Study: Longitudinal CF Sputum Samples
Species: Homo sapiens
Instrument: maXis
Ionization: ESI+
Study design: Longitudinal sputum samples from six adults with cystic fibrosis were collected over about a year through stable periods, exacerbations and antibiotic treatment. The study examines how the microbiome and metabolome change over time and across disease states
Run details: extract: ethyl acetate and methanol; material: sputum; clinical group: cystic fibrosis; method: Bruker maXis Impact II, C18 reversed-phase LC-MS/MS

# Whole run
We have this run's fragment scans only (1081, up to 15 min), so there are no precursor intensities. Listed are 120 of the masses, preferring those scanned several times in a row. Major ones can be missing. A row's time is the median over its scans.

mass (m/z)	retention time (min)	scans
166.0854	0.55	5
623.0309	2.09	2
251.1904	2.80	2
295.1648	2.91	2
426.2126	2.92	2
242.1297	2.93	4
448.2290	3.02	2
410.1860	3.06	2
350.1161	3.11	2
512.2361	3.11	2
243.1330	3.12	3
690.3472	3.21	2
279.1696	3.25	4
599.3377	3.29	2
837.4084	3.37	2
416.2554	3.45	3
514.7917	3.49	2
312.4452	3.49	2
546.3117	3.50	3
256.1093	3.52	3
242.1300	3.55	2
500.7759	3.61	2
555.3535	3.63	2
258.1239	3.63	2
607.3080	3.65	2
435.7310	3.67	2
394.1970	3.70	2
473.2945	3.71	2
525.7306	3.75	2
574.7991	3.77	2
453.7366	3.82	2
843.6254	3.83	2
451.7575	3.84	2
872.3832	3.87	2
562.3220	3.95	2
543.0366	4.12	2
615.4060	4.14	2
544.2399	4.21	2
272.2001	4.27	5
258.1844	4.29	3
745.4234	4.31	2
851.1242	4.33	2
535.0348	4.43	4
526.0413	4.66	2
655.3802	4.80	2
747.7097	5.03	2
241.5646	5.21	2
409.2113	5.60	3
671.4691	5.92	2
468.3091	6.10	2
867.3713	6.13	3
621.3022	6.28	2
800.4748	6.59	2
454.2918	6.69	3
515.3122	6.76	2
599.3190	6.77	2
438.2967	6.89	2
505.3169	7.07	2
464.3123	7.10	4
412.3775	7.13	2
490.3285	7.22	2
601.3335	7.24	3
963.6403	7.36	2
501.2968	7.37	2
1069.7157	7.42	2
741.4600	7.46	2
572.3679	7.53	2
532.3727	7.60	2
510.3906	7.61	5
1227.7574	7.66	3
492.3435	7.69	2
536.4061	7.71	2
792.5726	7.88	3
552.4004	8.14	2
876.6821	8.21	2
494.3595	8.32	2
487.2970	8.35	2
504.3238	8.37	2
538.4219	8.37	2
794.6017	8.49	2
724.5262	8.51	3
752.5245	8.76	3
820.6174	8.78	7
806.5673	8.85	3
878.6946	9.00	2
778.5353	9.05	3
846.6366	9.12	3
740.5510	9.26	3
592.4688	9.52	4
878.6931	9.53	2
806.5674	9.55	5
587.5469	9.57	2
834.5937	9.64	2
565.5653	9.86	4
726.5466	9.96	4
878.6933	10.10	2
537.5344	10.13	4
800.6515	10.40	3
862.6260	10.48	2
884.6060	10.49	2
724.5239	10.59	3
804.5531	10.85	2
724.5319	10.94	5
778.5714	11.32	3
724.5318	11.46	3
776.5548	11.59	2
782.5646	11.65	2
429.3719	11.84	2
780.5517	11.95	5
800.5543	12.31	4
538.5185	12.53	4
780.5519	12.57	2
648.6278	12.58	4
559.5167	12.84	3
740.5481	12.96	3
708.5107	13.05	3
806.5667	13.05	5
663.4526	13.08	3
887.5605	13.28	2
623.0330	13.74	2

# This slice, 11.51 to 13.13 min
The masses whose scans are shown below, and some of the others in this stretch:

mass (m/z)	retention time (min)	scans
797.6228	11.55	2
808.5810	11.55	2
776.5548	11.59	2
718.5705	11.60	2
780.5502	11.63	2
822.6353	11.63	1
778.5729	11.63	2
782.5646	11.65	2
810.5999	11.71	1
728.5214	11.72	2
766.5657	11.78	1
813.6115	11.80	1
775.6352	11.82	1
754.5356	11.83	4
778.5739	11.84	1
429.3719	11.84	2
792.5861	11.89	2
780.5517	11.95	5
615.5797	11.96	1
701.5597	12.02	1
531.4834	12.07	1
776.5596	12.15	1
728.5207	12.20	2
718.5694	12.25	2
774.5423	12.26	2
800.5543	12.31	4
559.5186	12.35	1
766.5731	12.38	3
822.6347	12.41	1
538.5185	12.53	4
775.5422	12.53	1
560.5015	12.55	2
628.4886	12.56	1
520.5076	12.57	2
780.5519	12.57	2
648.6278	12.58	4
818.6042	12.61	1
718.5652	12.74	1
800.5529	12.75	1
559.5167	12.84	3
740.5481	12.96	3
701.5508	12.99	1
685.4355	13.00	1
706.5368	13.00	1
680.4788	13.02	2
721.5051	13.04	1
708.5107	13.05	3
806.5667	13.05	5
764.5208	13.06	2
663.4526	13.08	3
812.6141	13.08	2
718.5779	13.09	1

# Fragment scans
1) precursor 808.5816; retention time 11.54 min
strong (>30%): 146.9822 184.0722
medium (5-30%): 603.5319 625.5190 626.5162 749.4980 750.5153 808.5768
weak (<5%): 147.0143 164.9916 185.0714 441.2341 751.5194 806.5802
Ion formula probably C44H84NNaO8P+. Likely class: Glycerophospholipids. A better scan would help confirm this.
Fragment ions:
  603.5319 = C39H71O4+
  808.5768 = C44H84NNaO8P+ (precursor)

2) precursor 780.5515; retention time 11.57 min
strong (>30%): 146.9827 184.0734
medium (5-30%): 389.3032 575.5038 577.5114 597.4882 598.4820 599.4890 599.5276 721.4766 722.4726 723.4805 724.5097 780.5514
Ion formula probably C42H80NNaO8P+.

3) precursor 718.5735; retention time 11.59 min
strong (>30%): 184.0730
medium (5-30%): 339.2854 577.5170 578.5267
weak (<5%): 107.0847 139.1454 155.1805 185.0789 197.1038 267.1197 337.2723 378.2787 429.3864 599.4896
Likely the lipid PC O-32:1 (C40H80NO7P, [M+H]+).
Fragment ions:
  577.5170 = C37H69O4+

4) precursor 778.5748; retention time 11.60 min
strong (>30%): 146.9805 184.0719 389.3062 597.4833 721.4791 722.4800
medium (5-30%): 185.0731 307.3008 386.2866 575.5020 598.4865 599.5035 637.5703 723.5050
Ion formula probably C45H81NO7P+. A better scan would help confirm this.

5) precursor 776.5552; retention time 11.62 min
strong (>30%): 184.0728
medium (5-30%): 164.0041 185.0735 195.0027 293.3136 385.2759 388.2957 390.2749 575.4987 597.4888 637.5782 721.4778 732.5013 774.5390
Ion formula probably C45H79NO7P+.
Fragment ions:
  575.4987 = C37H67O4+
  597.4888 = C42H63NO+•

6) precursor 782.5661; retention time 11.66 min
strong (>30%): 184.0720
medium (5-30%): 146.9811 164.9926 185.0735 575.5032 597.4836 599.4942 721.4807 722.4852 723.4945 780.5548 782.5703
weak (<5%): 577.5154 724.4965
Ion formula probably C44H81NO8P+. Likely class: Glycerophospholipids.
Fragment ions:
  577.5154 = C37H69O4+
  723.4945 = C41H72O8P+
  782.5703 = C44H81NO8P+ (precursor)

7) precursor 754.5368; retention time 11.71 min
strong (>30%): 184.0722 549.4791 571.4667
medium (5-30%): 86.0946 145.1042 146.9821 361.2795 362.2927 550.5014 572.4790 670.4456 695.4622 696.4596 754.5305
A weak lead: PC 34:4, C42H77NO8P, [M]+.
Fragment ions:
  571.4667 = C37H63O4+
  695.4622 = C39H68O8P+
  754.5305 = C42H77NO8P+ (precursor)

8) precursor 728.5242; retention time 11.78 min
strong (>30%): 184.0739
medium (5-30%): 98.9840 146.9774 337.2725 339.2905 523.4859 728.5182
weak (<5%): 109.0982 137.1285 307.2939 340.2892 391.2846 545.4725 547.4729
Likely formula C40H74NO8P ([M+H]+, ion C40H75NO8P+). Likely class: Glycerophospholipids.
Fragment ions:
  98.9840 = H4O4P+
  337.2725 = C21H37O3+
  339.2905 = C24H37N+•
  523.4859 = C37H63O+
  728.5182 = C40H75NO8P+ (precursor)

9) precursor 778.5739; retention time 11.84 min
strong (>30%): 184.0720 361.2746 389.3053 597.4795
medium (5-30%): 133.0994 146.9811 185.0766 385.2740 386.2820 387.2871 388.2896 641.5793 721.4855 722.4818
Ion formula probably C45H81NO7P+. Likely class: Glycerophospholipids.
Fragment ions:
  133.0994 = C10H13+
  361.2746 = C26H35N+•
  385.2740 = C28H35N+•
  386.2820 = C28H36N+
  387.2871 = C25H39O3+
  389.3053 = C28H39N+•
  597.4795 = C32H70O7P+

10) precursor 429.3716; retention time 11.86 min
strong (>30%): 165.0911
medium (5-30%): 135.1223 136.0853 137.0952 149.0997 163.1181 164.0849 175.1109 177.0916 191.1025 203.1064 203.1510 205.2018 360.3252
Composition C29H49O2+; not identified further.

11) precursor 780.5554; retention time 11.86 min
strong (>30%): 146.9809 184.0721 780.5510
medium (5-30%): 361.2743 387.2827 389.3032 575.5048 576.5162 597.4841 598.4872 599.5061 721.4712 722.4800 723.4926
Likely the lipid PC 36:5 (C44H78NO8P, [M+H]+). A better scan would help confirm this.
Fragment ions:
  389.3032 = C25H41O3+
  723.4926 = C41H72O8P+
  780.5510 = C44H79NO8P+ (precursor)

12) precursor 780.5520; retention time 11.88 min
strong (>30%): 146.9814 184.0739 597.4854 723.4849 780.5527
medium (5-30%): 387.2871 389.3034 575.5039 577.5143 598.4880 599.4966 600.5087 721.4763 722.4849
Likely the lipid PC 36:5 (C44H78NO8P, [M+H]+).
Fragment ions:
  387.2871 = C25H39O3+
  389.3034 = C25H41O3+
  575.5039 = C40H65NO+•
  577.5143 = C37H69O4+
  597.4854 = C39H65O4+
  721.4763 = C41H70O8P+
  722.4849 = C41H71O8P+•
  780.5527 = C44H79NO8P+ (precursor)

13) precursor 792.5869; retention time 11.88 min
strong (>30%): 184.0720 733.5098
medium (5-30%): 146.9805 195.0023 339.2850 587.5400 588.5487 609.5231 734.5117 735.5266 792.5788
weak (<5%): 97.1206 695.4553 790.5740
Likely formula C46H82NO7P ([M+H]+, ion C46H83NO7P+). Likely class: Glycerophospholipids. A better scan would help confirm this.
Fragment ions:
  588.5487 = C42H70N+
  733.5098 = C43H74O7P+
  735.5266 = C43H76O7P+

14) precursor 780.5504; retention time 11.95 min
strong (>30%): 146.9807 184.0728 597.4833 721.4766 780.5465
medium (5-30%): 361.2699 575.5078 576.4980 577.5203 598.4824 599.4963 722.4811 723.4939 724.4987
Likely the lipid PC 36:5 (C44H78NO8P, [M+H]+).
Fragment ions:
  361.2699 = C23H37O3+
  577.5203 = C40H67NO+•
  721.4766 = C41H70O8P+
  722.4811 = C41H71O8P+•
  780.5465 = C44H79NO8P+ (precursor)

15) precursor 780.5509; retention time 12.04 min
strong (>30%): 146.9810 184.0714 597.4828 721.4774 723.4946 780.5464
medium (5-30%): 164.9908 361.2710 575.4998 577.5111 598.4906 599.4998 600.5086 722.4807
Ion formula probably C44H79NO8P+. Likely class: Glycerophospholipids.
Fragment ions:
  361.2710 = C23H37O3+
  575.4998 = C37H67O4+
  598.4906 = C35H69NO4P+
  599.4998 = C39H67O4+
  721.4774 = C41H70O8P+
  780.5464 = C44H79NO8P+ (precursor)

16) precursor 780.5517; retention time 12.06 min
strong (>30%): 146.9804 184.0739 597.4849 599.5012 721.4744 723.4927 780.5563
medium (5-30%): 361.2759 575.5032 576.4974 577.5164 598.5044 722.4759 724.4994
Losses from the precursor: C3H9N to 721.4744. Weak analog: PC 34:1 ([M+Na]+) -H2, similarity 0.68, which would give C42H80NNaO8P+.

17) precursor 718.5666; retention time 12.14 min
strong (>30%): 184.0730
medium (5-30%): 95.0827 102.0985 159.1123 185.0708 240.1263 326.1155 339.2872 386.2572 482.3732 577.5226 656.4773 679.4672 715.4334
Small ions: 159.1123 C7H15N2O2+.

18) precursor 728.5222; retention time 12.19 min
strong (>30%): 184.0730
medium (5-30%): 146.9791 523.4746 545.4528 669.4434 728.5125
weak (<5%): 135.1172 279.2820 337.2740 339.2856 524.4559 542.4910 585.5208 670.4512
Ion formula probably C38H76NNaO8P+. Likely class: Glycerophospholipids.
Fragment ions:
  669.4434 = C35H67NaO8P+
  728.5125 = C38H76NNaO8P+ (precursor)

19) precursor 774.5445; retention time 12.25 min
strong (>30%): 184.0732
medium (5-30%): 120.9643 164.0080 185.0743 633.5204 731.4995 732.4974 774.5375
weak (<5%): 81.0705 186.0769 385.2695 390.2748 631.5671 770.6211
Formula only (level 4): ion C45H77NO7P+; adduct uncertain.
Fragment ions:
  385.2695 = C18H42O6P+
  633.5204 = C43H69O3+
  731.4995 = C43H72O7P+
  774.5375 = C45H77NO7P+ (precursor)

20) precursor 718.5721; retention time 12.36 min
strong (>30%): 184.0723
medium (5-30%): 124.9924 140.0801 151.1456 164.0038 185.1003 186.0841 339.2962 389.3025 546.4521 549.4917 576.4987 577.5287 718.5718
Level 3: PC O-32:1 | C40H80NO7P | [M+H]+.
Fragment ions:
  389.3025 = C25H41O3+
  577.5287 = C34H74O4P+
  718.5718 = C40H81NO7P+ (precursor)

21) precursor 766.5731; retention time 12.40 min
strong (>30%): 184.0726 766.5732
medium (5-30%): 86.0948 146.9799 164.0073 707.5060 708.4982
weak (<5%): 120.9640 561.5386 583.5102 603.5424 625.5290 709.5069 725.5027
Composition C44H81NO7P+; not identified further. Likely class: Glycerophospholipids.
Fragment ions:
  625.5290 = C38H74O4P+
  766.5732 = C44H81NO7P+ (precursor)

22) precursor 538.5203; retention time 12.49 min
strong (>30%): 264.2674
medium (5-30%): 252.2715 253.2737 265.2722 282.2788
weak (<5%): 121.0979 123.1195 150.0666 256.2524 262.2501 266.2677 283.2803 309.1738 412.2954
ceramide; Cer 18:1;O2/16:0; C34H67NO3; [M+H]+. Double-bond positions are not determined.
Fragment ions:
  264.2674 = C18H34N+

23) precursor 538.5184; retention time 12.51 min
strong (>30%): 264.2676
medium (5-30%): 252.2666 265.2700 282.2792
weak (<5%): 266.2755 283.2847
ceramide; Cer 18:1;O2/16:0; C34H67NO3; [M+H]+.
Fragment ions:
  252.2666 = C17H34N+
  264.2676 = C18H34N+

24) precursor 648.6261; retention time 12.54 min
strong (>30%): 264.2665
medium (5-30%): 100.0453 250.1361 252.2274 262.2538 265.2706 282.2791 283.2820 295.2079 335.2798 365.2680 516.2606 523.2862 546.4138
The fragments point to ceramide: Cer 18:1;O2/24:1, C42H81NO3, [M+H]+.
Fragment ions:
  264.2665 = C18H34N+

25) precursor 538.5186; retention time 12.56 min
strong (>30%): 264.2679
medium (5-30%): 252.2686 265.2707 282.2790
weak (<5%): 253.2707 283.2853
ceramide; Cer 18:1;O2/16:0; C34H67NO3; [M+H]+.
Fragment ions:
  264.2679 = C18H34N+

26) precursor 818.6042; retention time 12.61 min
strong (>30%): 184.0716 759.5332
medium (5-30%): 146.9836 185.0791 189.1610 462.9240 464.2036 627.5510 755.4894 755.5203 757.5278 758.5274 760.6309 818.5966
Likely formula C48H84NO7P ([M+H]+, ion C48H85NO7P+). Likely class: Glycerophospholipids.
Fragment ions:
  146.9836 = C4H4O4P+
  185.0791 = C9H13O4+
  818.5966 = C48H85NO7P+ (precursor)

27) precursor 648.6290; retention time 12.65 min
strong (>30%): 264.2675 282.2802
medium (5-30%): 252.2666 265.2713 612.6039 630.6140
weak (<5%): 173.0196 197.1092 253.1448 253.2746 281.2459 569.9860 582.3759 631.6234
Likely formula C42H81NO3 ([M+H]+, ion C42H82NO3+). Likely class: Sphingolipids.
Fragment ions:
  252.2666 = C17H34N+
  264.2675 = C18H34N+
  281.2459 = C18H33O2+
  612.6039 = C42H78NO+
  630.6140 = C42H80NO2+

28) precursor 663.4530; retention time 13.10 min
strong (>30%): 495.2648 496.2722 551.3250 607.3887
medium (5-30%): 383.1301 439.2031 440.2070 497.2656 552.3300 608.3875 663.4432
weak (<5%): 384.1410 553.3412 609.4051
Level 2: Tris(2,4-di-tert-butylphenyl)phosphate | C42H63O4P | [M+H]+ | O(c1ccc(C(C)(C)C)cc1C(C)(C)C)P(=O)(Oc1ccc(C(C)(C)C)cc1C(C)(C)C)Oc1ccc(C(C)(C)C)cc1C(C)(C)C. Class: Organic acids and derivatives / Organic phosphoric acids and derivatives.
Fragment ions:
  495.2648 = C30H40O4P+
  496.2722 = C30H41O4P+•
  551.3250 = C34H48O4P+
  607.3887 = C38H56O4P+
  663.4432 = C42H64O4P+ (precursor)

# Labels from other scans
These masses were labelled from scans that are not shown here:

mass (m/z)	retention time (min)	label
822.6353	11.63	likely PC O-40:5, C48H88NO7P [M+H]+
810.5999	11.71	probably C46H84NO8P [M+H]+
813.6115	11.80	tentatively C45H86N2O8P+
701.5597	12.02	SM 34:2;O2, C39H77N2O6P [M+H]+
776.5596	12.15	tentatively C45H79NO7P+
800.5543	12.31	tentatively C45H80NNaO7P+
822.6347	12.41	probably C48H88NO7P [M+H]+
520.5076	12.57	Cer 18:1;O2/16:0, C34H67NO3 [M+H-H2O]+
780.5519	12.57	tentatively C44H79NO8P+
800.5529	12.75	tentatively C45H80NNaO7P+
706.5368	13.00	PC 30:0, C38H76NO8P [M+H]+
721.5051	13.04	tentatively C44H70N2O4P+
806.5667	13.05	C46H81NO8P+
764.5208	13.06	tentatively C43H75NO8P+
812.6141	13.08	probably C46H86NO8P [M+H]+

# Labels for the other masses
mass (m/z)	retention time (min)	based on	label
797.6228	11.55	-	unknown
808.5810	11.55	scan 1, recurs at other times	tentatively C44H84NNaO8P+ (perhaps background, or a peak's tail)
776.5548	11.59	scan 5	tentatively C45H79NO7P+
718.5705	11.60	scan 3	likely PC O-32:1, C40H80NO7P [M+H]+
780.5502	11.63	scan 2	tentatively C42H80NNaO8P+
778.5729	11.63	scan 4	tentatively C45H81NO7P+
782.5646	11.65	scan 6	tentatively C44H81NO8P+
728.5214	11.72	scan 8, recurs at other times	probably C40H74NO8P [M+H]+ (perhaps background, or a peak's tail)
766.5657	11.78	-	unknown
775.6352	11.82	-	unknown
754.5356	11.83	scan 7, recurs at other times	tentatively PC 34:4, C42H77NO8P [M]+ (perhaps background, or a peak's tail)
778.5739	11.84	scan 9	tentatively C45H81NO7P+
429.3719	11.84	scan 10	probably C29H49O2+
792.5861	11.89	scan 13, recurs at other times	probably C46H82NO7P [M+H]+ (perhaps background, or a peak's tail)
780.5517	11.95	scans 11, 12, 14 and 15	likely PC 36:5, C44H78NO8P [M+H]+
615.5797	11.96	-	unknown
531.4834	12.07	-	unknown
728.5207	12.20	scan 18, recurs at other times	tentatively C38H76NNaO8P+ (perhaps background, or a peak's tail)
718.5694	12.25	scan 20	PC O-32:1, C40H80NO7P [M+H]+
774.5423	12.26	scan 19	C45H77NO7P+
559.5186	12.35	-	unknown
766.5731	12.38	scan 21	C44H81NO7P+
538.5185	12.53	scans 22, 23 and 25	Cer 18:1;O2/16:0, C34H67NO3 [M+H]+
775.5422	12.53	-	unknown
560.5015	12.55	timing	probably [M+Na]+ of the molecule that gives 538.5185 (Cer 18:1;O2/16:0)
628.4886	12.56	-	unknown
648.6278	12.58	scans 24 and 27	Cer 18:1;O2/24:1, C42H81NO3 [M+H]+
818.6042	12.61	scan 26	probably C48H84NO7P [M+H]+
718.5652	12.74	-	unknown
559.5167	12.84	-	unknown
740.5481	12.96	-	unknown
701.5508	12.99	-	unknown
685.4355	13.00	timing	probably [M+Na]+ of the molecule that gives 663.4526 (putatively Tris(2,4-di-tert-butylphenyl)phosphate), usually a lab contaminant
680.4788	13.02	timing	probably [M+NH4]+ of the molecule that gives 663.4526 (putatively Tris(2,4-di-tert-butylphenyl)phosphate), usually a lab contaminant
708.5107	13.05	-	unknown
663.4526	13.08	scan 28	putatively Tris(2,4-di-tert-butylphenyl)phosphate, C42H63O4P [M+H]+, usually a lab contaminant
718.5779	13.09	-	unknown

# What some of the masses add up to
- At 12.53 min, 2 masses probably come from one molecule, Cer 18:1;O2/16:0 (C34H67NO3): 538.5185 [M+H]+ and 560.5015 [M+Na]+.
- At 13.08 min, 3 masses probably come from one molecule, putatively Tris(2,4-di-tert-butylphenyl)phosphate (C42H63O4P), usually a lab contaminant: 663.4526 [M+H]+, 685.4355 [M+Na]+ and 680.4788 [M+NH4]+.